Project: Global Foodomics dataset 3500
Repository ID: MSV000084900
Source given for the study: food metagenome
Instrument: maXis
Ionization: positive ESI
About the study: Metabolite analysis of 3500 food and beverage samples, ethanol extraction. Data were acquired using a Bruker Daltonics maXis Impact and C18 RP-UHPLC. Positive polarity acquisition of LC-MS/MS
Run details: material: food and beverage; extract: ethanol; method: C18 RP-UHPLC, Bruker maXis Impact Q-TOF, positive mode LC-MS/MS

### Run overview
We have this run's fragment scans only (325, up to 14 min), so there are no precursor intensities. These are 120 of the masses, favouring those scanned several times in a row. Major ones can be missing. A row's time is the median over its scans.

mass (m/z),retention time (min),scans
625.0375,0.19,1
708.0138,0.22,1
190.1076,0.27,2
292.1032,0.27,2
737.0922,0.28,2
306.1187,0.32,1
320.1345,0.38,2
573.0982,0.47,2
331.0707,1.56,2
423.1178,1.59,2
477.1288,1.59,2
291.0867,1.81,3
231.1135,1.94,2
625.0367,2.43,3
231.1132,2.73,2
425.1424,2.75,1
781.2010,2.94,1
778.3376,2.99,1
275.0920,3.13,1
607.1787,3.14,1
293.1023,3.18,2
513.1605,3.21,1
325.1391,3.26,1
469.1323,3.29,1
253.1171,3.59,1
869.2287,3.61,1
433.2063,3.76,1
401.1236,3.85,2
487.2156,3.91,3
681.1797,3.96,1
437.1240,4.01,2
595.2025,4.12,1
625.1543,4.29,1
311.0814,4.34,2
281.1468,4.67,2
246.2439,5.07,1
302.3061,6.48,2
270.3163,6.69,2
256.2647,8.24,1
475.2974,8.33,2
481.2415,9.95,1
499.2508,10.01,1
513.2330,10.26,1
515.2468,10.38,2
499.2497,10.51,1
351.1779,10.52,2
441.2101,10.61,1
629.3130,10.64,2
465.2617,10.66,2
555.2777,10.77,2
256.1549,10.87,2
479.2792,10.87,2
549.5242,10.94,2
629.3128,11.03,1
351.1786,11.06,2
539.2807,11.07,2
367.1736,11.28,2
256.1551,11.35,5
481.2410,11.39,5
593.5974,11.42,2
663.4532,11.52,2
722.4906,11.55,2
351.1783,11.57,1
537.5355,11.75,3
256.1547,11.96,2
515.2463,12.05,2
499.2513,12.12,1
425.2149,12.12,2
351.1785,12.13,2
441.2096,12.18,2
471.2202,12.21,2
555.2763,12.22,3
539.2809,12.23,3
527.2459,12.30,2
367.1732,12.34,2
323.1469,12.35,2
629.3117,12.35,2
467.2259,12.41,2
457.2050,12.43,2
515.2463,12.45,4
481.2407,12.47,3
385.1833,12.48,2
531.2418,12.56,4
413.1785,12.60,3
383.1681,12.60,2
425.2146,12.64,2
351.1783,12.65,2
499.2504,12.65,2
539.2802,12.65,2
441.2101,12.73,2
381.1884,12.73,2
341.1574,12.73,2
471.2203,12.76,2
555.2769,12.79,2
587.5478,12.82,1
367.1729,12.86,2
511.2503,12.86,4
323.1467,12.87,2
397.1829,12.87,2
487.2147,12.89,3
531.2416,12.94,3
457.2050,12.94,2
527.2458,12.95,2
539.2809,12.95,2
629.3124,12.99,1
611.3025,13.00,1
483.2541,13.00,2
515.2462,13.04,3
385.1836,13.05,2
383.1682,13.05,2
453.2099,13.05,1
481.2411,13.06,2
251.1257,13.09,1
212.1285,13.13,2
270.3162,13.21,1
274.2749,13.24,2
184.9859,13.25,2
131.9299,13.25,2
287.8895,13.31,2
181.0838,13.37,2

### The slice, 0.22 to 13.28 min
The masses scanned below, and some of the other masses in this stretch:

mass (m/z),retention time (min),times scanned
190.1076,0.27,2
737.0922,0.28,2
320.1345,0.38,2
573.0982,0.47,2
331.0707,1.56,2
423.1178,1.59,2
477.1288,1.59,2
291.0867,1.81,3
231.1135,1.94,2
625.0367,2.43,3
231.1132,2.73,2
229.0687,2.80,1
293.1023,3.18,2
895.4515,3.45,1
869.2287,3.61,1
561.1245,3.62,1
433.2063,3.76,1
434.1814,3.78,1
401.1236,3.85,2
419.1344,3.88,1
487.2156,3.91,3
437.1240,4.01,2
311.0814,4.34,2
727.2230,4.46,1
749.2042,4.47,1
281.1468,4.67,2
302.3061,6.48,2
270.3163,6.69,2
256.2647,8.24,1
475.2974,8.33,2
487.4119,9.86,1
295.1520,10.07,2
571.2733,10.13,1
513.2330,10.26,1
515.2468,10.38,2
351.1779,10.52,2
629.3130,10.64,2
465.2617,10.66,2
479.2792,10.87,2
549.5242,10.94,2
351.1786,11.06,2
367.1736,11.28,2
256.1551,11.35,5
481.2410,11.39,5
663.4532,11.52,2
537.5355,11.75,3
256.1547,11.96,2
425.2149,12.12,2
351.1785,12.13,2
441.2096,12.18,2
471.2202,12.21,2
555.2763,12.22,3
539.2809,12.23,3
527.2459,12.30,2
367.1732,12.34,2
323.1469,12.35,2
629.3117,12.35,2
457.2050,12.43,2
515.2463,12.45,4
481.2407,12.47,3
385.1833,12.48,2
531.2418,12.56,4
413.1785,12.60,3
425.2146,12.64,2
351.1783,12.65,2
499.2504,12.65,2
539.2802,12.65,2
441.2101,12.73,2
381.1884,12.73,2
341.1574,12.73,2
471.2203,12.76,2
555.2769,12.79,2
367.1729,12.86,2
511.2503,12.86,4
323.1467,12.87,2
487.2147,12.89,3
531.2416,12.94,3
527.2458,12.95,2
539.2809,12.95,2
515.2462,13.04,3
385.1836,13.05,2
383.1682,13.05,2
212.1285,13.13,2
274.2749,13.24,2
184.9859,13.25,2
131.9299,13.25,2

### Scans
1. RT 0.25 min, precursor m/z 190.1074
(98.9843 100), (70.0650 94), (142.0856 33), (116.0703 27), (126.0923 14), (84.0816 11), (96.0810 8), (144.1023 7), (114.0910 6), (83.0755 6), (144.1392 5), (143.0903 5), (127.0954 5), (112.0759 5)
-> Best ion formula, uncertain: C8H16NO4+.
Peak formulas, by exact mass:
70.0650 = C4H8N+ (loss of C4H8O4)
84.0816 = C5H10N+ (loss of C3H6O4)
96.0810 = C6H10N+ (loss of C2H6O4)
112.0759 = C6H10NO+ (loss of C2H6O3)
114.0910 = C6H12NO+ (loss of C2H4O3)
116.0703 = C5H10NO2+ (loss of C3H6O2)
126.0923 = C7H12NO+ (loss of CH2O2 + H2O)
142.0856 = C7H12NO2+ (loss of CH4O2)
144.1023 = C7H14NO2+ (loss of CH2O2)

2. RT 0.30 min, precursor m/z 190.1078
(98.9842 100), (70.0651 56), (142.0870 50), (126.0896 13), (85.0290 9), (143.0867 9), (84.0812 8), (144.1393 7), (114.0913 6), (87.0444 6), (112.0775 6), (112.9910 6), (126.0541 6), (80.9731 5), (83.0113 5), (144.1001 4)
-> Best ion formula, uncertain: C8H16NO4+. Another ion of the same compound would help confirm this.

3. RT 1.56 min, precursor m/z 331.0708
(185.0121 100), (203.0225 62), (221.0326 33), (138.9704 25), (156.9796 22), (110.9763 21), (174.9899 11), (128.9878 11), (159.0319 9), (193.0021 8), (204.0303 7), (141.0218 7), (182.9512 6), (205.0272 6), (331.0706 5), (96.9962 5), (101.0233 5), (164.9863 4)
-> Losses from the precursor: C6H10O4 to 185.0121. Ranked ion formulas (unconfirmed): C11H15N4O6S+, score 0.30.

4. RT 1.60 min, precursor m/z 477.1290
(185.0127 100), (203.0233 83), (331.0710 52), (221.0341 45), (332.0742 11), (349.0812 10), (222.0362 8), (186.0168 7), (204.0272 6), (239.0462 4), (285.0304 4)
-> Likely metal adduct ion.

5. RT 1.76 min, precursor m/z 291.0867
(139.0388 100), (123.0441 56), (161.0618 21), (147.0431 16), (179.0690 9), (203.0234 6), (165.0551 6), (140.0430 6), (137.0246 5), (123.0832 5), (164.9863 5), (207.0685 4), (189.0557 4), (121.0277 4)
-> Best ion formula, uncertain: C15H15O6+. This scan alone may not settle the call.
Peak formulas, by exact mass:
121.0277 = C7H5O2+ (loss of C8H10O4)
139.0388 = C7H7O3+ (loss of C8H8O3)
165.0551 = C9H9O3+ (loss of C6H6O3)
189.0557 = C11H9O3+ (loss of C4H6O3)
Chance of each structure for C15H14O6 [M+H]+:
epicatechin, Oc1cc(O)c2c(c1)OC(c1ccc(O)c(O)c1)C(O)C2, p=12%
something else, p=88%

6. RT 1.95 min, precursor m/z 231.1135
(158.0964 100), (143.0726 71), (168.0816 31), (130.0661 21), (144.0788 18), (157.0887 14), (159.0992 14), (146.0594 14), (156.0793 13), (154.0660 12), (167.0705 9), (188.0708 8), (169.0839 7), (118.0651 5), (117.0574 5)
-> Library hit: Tetrahydroharman-3-carboxylic acid; C13H14N2O2; [M+H]+; CC1NC(C(=O)O)Cc2c1[nH]c1ccccc21. Belongs to Alkaloids and derivatives > Harmala alkaloids.
Peak formulas, by exact mass:
118.0651 = C8H8N+ (loss of C5H7NO2)
130.0661 = C9H8N+ indolylmethyl (quinolinium)
143.0726 = C10H9N+•
146.0594 = C9H8NO+ (loss of C4H7NO)
154.0660 = C11H8N+ (loss of C2H7NO2)
157.0887 = C11H11N+•
158.0964 = C11H12N+ (loss of C2H3NO2)
168.0816 = C12H10N+ (loss of CH5NO2)
188.0708 = C11H10NO2+ (loss of C2H5N)

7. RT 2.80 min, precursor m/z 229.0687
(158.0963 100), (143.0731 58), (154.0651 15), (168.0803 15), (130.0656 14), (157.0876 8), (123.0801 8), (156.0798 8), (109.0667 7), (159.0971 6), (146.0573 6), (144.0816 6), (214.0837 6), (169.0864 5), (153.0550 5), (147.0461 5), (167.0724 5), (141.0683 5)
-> Unassigned.

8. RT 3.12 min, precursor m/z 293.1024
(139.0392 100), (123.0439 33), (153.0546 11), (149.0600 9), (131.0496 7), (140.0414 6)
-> [M+H]+ of C15H16O6; best candidate, uncertain: Oc1cc(O)c(CC(O)Cc2ccc(O)c(O)c2)c(O)c1.
Peak formulas, by exact mass:
131.0496 = C9H7O+ (loss of C6H10O5)
139.0392 = C7H7O3+ (loss of C8H10O3)
149.0600 = C9H9O2+ (loss of C6H8O4)
153.0546 = C8H9O3+ (loss of C7H8O3)
Chance of each structure for C15H16O6 [M+H]+:
Oc1cc(O)c(CC(O)Cc2ccc(O)c(O)c2)c(O)c1, p=67%
Oc1cc(O)c(CCC(O)c2cccc(O)c2O)c(O)c1, p=5%
Oc1cc(O)cc(CC(O)Cc2c(O)cc(O)cc2O)c1, p=4%
something else, p=24%

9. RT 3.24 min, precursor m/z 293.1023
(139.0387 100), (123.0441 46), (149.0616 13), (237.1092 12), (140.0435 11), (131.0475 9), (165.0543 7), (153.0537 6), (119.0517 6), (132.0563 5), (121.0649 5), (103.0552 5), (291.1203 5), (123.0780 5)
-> [M+H]+ of C15H16O6; best candidate, uncertain: Oc1cc(O)c(CC(O)Cc2ccc(O)c(O)c2)c(O)c1.
Peak formulas, by exact mass:
103.0552 = C8H7+ (loss of C7H10O6)
121.0649 = C8H9O+ (loss of C7H8O5)
139.0387 = C7H7O3+ (loss of C8H10O3)
165.0543 = C9H9O3+ (loss of C6H8O3)
Chance of each structure for C15H16O6 [M+H]+:
Oc1cc(O)c(CC(O)Cc2ccc(O)c(O)c2)c(O)c1, p=65%
Oc1cc(O)c(CCC(O)c2cccc(O)c2O)c(O)c1, p=5%
Oc1cc(O)cc(CC(O)Cc2c(O)cc(O)cc2O)c1, p=4%
something else, p=26%

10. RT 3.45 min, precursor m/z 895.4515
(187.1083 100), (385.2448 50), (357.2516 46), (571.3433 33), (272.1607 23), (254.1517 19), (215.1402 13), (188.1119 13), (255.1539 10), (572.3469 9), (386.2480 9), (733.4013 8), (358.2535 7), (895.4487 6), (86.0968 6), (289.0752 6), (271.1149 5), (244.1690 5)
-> Losses from the precursor: C12H20O10 to 571.3433. Low-mass fragments fit 86.0968 C5H12N+.

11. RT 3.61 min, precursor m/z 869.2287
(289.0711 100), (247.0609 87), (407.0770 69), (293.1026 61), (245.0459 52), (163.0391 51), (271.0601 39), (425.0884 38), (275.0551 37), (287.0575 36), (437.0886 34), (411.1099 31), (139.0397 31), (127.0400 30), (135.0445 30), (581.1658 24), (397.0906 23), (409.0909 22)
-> Low-mass fragments fit 139.0397 C7H7O3+, 127.0400 C6H7O3+.

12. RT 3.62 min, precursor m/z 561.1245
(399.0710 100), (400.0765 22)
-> C26H25O14+; most likely C26H24O14 as [M+H]+. No structure assigned.
Peak formulas, by exact mass:
399.0710 = C20H15O9+ (loss of C6H10O5)
Chance of each structure for C26H24O14 [M+H]+:
COc1cc(-c2oc3cc(=O)cc4oc(O)c(C=O)c(c2OC2OC(CO)C(O)C(O)C2O)c43)cc(OC)c1O, p=43%
COc1cc(-c2oc3cc(=O)cc4oc(C(=O)O)cc(c2OC2OC(CO)C(O)C(O)C2O)c43)cc(OC)c1O, p=14%
something else, p=43%

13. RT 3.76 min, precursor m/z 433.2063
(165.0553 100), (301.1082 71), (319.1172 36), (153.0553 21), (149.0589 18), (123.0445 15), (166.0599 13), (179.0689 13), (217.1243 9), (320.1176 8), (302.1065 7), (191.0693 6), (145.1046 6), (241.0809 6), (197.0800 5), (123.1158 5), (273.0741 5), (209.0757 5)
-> Low-mass fragments fit 153.0553 C8H9O3+.

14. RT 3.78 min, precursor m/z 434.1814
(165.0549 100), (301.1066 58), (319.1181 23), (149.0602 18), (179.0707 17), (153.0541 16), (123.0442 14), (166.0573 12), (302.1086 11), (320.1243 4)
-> Best ion formula, uncertain: C22H28NO8+.
Peak formulas, by exact mass:
149.0602 = C9H9O2+
153.0541 = C8H9O3+
165.0549 = C9H9O3+
301.1066 = C17H17O5+ (loss of C5H11NO3)
319.1181 = C17H19O6+ (loss of C5H9NO2)

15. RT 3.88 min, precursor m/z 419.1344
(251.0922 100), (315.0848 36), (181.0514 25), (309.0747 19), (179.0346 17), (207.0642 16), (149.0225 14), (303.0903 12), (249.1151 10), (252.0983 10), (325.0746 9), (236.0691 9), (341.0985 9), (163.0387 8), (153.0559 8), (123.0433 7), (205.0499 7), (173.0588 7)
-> C21H23O9+; most likely C21H22O9 as [M+H]+. No structure assigned.
Peak formulas, by exact mass:
149.0225 = C8H5O3+
163.0387 = C9H7O3+
173.0588 = C11H9O2+
179.0346 = C9H7O4+
205.0499 = C11H9O4+
207.0642 = C11H11O4+
251.0922 = C13H15O5+ (loss of C8H8O4)
309.0747 = C18H13O5+
315.0848 = C17H15O6+ (loss of C4H8O3)

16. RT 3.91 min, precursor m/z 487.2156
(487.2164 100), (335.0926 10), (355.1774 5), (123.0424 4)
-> The ion is C21H36NaO11+. This scan alone may not settle the call.

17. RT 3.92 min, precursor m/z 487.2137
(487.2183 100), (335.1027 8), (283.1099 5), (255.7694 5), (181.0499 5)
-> The ion is C21H36NaO11+. This scan alone may not settle the call.

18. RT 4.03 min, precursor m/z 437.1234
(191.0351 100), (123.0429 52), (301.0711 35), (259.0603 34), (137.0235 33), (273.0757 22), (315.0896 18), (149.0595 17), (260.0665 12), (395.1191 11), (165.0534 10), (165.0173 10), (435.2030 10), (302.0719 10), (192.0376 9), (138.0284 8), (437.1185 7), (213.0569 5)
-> Best ion formula, uncertain: C24H21O8+.
Peak formulas, by exact mass:
137.0235 = C7H5O3+
149.0595 = C9H9O2+
191.0351 = C10H7O4+
259.0603 = C14H11O5+ (loss of C10H10O3)
273.0757 = C15H13O5+ (loss of C9H8O3)
301.0711 = C16H13O6+ (loss of C8H8O2)
437.1185 = C24H21O8+ (precursor)

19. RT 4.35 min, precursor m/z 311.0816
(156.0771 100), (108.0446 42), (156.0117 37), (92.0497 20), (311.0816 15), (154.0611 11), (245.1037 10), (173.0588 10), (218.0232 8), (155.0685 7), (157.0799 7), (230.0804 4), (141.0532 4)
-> [M+H]+ of C12H14N4O4S, probably Sulfadimethoxine, COc1cc(NS(=O)(=O)c2ccc(N)cc2)nc(OC)n1. Likely class: Benzene and substituted derivatives.
Peak formulas, by exact mass:
92.0497 = C6H6N+
108.0446 = C6H6NO+
154.0611 = C6H8N3O2+ (loss of C6H7NO2S)
156.0117 = C6H6NO2S+ (loss of C6H9N3O2)
156.0771 = C6H10N3O2+ (loss of C6H5NO2S)
218.0232 = C6H8N3O4S+ (loss of C6H7N)
245.1037 = C12H13N4O2+ (loss of H2O2S)
311.0816 = C12H15N4O4S+ (precursor)
Chance of each structure for C12H14N4O4S [M+H]+:
Sulfadimethoxine, COc1cc(NS(=O)(=O)c2ccc(N)cc2)nc(OC)n1, p=79%
sulphamoprine, COc1cc(OC)nc(NS(=O)(=O)c2ccc(N)cc2)n1, p=9%
Sulfadoxine, COc1ncnc(NS(=O)(=O)c2ccc(N)cc2)c1OC, p=5%
something else, p=7%

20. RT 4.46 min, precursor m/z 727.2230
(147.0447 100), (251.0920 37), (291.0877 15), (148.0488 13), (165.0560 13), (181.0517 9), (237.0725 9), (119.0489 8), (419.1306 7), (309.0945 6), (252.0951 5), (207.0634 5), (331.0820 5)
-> C36H39O16+; most likely C36H38O16 as [M+H]+. No structure assigned.
Peak formulas, by exact mass:
119.0489 = C8H7O+
147.0447 = C9H7O2+
251.0920 = C13H15O5+
291.0877 = C15H15O6+
331.0820 = C17H15O7+

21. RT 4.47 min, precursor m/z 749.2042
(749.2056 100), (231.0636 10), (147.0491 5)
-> Comes out with scan 20, and together they fit one molecule, C36H38O16, as [M+H]+ there and [M+Na]+ here. So this ion is probably C36H38NaO16+.
Peak formulas, by exact mass:
231.0636 = C11H12NaO4+
749.2056 = C36H38NaO16+ (precursor)

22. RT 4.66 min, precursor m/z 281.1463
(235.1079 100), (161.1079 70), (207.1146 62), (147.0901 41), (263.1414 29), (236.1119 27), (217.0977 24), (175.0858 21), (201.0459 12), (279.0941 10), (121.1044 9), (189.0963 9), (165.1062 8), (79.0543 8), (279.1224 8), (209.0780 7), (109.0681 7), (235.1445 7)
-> Low-mass fragments fit 79.0543 C6H7+.

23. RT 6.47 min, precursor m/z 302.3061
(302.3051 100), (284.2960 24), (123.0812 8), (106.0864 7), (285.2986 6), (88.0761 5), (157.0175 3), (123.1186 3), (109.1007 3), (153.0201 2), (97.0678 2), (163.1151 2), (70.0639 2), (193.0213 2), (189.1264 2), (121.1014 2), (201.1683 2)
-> C18H40NO2+; most likely C18H39NO2 as [M+H]+. No structure assigned.
Peak formulas, by exact mass:
88.0761 = C4H10NO+
106.0864 = C4H12NO2+ (loss of C14H28)
109.1007 = C8H13+
121.1014 = C9H13+
284.2960 = C18H38NO+ (loss of H2O)
302.3051 = C18H40NO2+ (precursor)
Chance of each structure:
stearic acid, CCCCCCCCCCCCCCCCCC(=O)O as [M+NH4]+, p=9%
2,2'-(Tetradecylimino)diethanol, CCCCCCCCCCCCCCN(CCO)CCO as [M+H]+, p=4%
something else, p=87%

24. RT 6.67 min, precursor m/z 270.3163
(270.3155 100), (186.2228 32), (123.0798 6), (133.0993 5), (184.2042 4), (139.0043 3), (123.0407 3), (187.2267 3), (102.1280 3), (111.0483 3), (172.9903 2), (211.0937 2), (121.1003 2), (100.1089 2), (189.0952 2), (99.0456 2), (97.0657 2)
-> The ion is C18H40N+. This scan alone may not settle the call.
Peak formulas, by exact mass:
102.1280 = C6H16N+ (loss of C12H24)
186.2228 = C12H28N+ (loss of C6H12)
270.3155 = C18H40N+ (precursor)

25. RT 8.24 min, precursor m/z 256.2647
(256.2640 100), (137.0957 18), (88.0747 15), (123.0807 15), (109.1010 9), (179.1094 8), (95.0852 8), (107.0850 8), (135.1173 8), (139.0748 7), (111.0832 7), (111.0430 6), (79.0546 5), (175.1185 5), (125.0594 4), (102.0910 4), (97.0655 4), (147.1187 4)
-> The ion is C16H34NO+.

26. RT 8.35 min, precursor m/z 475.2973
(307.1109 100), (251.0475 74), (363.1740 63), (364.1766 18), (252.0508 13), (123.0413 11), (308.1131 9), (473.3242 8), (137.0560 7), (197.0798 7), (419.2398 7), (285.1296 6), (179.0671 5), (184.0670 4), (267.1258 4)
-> C28H44O4P+; most likely C28H43O4P as [M+H]+. No structure assigned. Likely class: Organic phosphoric acids and derivatives.
Peak formulas, by exact mass:
251.0475 = C12H12O4P+
307.1109 = C16H20O4P+ (loss of C12H24)
363.1740 = C20H28O4P+ (loss of C8H16)

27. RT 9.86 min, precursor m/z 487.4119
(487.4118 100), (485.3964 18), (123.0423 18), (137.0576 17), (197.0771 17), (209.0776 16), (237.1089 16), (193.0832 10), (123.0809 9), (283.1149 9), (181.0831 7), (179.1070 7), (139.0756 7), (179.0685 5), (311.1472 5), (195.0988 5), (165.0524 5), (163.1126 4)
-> Low-mass fragments fit 163.1126 C11H15O+.

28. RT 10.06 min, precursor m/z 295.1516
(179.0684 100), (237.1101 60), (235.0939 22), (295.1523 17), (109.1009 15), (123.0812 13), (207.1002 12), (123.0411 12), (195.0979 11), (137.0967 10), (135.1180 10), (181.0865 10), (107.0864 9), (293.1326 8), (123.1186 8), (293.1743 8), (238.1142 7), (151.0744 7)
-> Best ion formula, uncertain: C14H24NaO5+. This spectrum alone may not be enough to confirm it.
Peak formulas, by exact mass:
107.0864 = C8H11+ (loss of C6H13NaO5)
109.1009 = C8H13+ (loss of C6H11NaO5)
137.0967 = C9H13O+ (loss of C5H11NaO4)
207.1002 = C10H16NaO3+ (loss of C4H8O2)
235.0939 = C11H16NaO4+ (loss of C3H8O)
295.1523 = C14H24NaO5+ (precursor)
Chance of each structure for C14H24O5 [M+Na]+:
CC(=O)OC1CC(C(C)(C)O)C(OC(C)=O)CC1C, p=17%
CC(=O)OCC(C)C1OCC(OC(C)=O)C(C)C1C, p=3%
CCC1(C(C)C)OC(OC(C)=O)C(OC(C)=O)C1C, p=3%
something else, p=77%

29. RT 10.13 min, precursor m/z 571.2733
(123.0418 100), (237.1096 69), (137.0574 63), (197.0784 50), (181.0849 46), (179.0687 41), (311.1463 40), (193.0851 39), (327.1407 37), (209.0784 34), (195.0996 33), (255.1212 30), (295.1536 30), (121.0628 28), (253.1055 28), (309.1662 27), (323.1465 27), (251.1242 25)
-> Ranked ion formulas (unconfirmed): C26H44NaO12+, score 0.14.

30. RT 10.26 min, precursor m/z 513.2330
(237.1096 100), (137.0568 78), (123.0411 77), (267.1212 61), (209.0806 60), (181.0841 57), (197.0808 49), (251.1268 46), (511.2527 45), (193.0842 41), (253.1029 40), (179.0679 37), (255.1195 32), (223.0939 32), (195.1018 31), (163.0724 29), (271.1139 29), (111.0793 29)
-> Not annotated.

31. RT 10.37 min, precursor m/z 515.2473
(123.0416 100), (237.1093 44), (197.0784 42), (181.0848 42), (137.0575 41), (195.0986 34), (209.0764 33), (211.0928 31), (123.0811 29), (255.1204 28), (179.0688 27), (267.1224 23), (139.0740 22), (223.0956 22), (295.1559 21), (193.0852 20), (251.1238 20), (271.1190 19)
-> Best ion formula, uncertain: C23H40NaO11+. This scan alone may not settle the call.
Peak formulas, by exact mass:
139.0740 = C6H12NaO2+
255.1204 = C11H20NaO5+
267.1224 = C14H19O5+
271.1190 = C13H19O6+
295.1559 = C16H23O5+

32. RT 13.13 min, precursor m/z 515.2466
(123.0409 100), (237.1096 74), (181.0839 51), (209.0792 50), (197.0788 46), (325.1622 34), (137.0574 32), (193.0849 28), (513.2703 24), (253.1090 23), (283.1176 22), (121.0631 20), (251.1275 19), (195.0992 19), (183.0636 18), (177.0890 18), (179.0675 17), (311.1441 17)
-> Best ion formula, uncertain: C21H35N6O9+. This spectrum alone may not be enough to confirm it.
Peak formulas, by exact mass:
121.0631 = C6H7N3+•
177.0890 = C7H9N6+
251.1275 = C14H19O4+
253.1090 = C14H13N4O+
311.1441 = C11H23N2O8+

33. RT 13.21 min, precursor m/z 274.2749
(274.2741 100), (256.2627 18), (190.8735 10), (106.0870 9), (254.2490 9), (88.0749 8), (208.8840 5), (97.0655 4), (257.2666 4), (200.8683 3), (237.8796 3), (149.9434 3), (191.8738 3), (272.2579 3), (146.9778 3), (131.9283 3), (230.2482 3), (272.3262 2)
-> The ion is C16H36NO2+.

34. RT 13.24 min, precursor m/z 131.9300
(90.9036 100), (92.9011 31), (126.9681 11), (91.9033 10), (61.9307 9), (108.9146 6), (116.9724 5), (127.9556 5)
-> Likely inorganic or metal-containing ion.

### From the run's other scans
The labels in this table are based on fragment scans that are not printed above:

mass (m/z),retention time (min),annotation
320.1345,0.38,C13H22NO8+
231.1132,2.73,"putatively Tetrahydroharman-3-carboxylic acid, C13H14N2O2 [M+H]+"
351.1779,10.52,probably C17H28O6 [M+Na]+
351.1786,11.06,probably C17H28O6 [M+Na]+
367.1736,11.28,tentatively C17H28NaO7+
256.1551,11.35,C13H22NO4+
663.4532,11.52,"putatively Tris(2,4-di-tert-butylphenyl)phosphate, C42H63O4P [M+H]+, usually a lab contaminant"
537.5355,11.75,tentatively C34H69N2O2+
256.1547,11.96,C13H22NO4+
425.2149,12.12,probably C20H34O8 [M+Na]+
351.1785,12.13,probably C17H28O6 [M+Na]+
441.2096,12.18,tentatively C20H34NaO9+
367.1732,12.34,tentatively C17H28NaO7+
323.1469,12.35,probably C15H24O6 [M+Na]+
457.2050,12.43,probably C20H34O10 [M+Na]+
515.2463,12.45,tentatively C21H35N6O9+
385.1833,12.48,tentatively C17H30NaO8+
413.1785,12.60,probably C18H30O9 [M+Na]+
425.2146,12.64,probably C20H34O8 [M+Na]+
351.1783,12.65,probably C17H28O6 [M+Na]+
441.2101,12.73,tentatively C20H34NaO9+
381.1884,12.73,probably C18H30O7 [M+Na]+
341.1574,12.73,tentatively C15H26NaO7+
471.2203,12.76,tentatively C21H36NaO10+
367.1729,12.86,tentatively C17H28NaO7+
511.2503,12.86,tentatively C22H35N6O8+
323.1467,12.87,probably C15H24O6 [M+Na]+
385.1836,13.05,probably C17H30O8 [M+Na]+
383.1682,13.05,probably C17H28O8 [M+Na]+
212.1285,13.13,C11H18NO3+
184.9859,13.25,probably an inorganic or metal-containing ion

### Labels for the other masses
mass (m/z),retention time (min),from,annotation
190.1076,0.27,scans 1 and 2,tentatively C8H16NO4+
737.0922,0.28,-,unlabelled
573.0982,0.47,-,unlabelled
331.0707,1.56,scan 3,unlabelled
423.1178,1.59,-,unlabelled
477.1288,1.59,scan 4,probably a metal adduct ion
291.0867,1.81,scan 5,tentatively C15H15O6+
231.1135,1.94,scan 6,"putatively Tetrahydroharman-3-carboxylic acid, C13H14N2O2 [M+H]+"
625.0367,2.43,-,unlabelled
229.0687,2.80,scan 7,unlabelled
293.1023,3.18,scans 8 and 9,"tentatively Oc1cc(O)c(CC(O)Cc2ccc(O)c(O)c2)c(O)c1, C15H16O6 [M+H]+"
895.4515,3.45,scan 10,unlabelled
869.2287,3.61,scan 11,unlabelled
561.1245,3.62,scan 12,probably C26H24O14 [M+H]+
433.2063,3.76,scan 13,unlabelled
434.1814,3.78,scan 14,tentatively C22H28NO8+
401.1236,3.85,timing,probably [M+H-H2O]+ of the molecule that gives 419.1344 (C21H22O9)
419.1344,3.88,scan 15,probably C21H22O9 [M+H]+
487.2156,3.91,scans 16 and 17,probably C21H36NaO11+
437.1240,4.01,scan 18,tentatively C24H21O8+
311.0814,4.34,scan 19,"likely Sulfadimethoxine, C12H14N4O4S [M+H]+, often an added standard"
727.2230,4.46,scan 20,probably C36H38O16 [M+H]+
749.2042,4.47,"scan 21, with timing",probably [M+Na]+ of the molecule that gives 727.2230 (C36H38O16)
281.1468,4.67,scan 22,unlabelled
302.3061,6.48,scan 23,probably C18H39NO2 [M+H]+
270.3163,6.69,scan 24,probably C18H40N+
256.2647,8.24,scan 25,probably C16H34NO+
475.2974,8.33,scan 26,probably C28H43O4P [M+H]+
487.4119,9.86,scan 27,unlabelled
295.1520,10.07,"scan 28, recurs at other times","tentatively C14H24NaO5+ (perhaps background, or a peak's tail)"
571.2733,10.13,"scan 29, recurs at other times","unlabelled (perhaps background, or a peak's tail)"
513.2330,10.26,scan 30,unlabelled
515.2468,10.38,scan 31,tentatively C23H40NaO11+
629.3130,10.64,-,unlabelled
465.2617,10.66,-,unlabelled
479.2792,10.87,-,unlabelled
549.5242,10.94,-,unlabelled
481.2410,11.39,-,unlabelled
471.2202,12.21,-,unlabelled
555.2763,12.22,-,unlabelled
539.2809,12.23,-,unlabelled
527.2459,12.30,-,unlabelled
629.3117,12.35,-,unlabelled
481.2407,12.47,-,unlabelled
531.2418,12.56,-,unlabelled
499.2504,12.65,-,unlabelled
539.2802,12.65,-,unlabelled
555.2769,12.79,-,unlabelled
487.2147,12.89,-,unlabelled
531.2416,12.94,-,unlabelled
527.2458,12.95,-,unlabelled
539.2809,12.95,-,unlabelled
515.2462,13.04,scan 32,tentatively C21H35N6O9+
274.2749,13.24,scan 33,probably C16H36NO2+
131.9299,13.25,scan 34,probably an inorganic or metal-containing ion

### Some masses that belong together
- At 3.88 min, 2 masses probably come from one molecule, C21H22O9: 419.1344 [M+H]+ and 401.1236 [M+H-H2O]+.
- At 4.46 min, 2 masses probably come from one molecule, C36H38O16: 727.2230 [M+H]+ and 749.2042 [M+Na]+.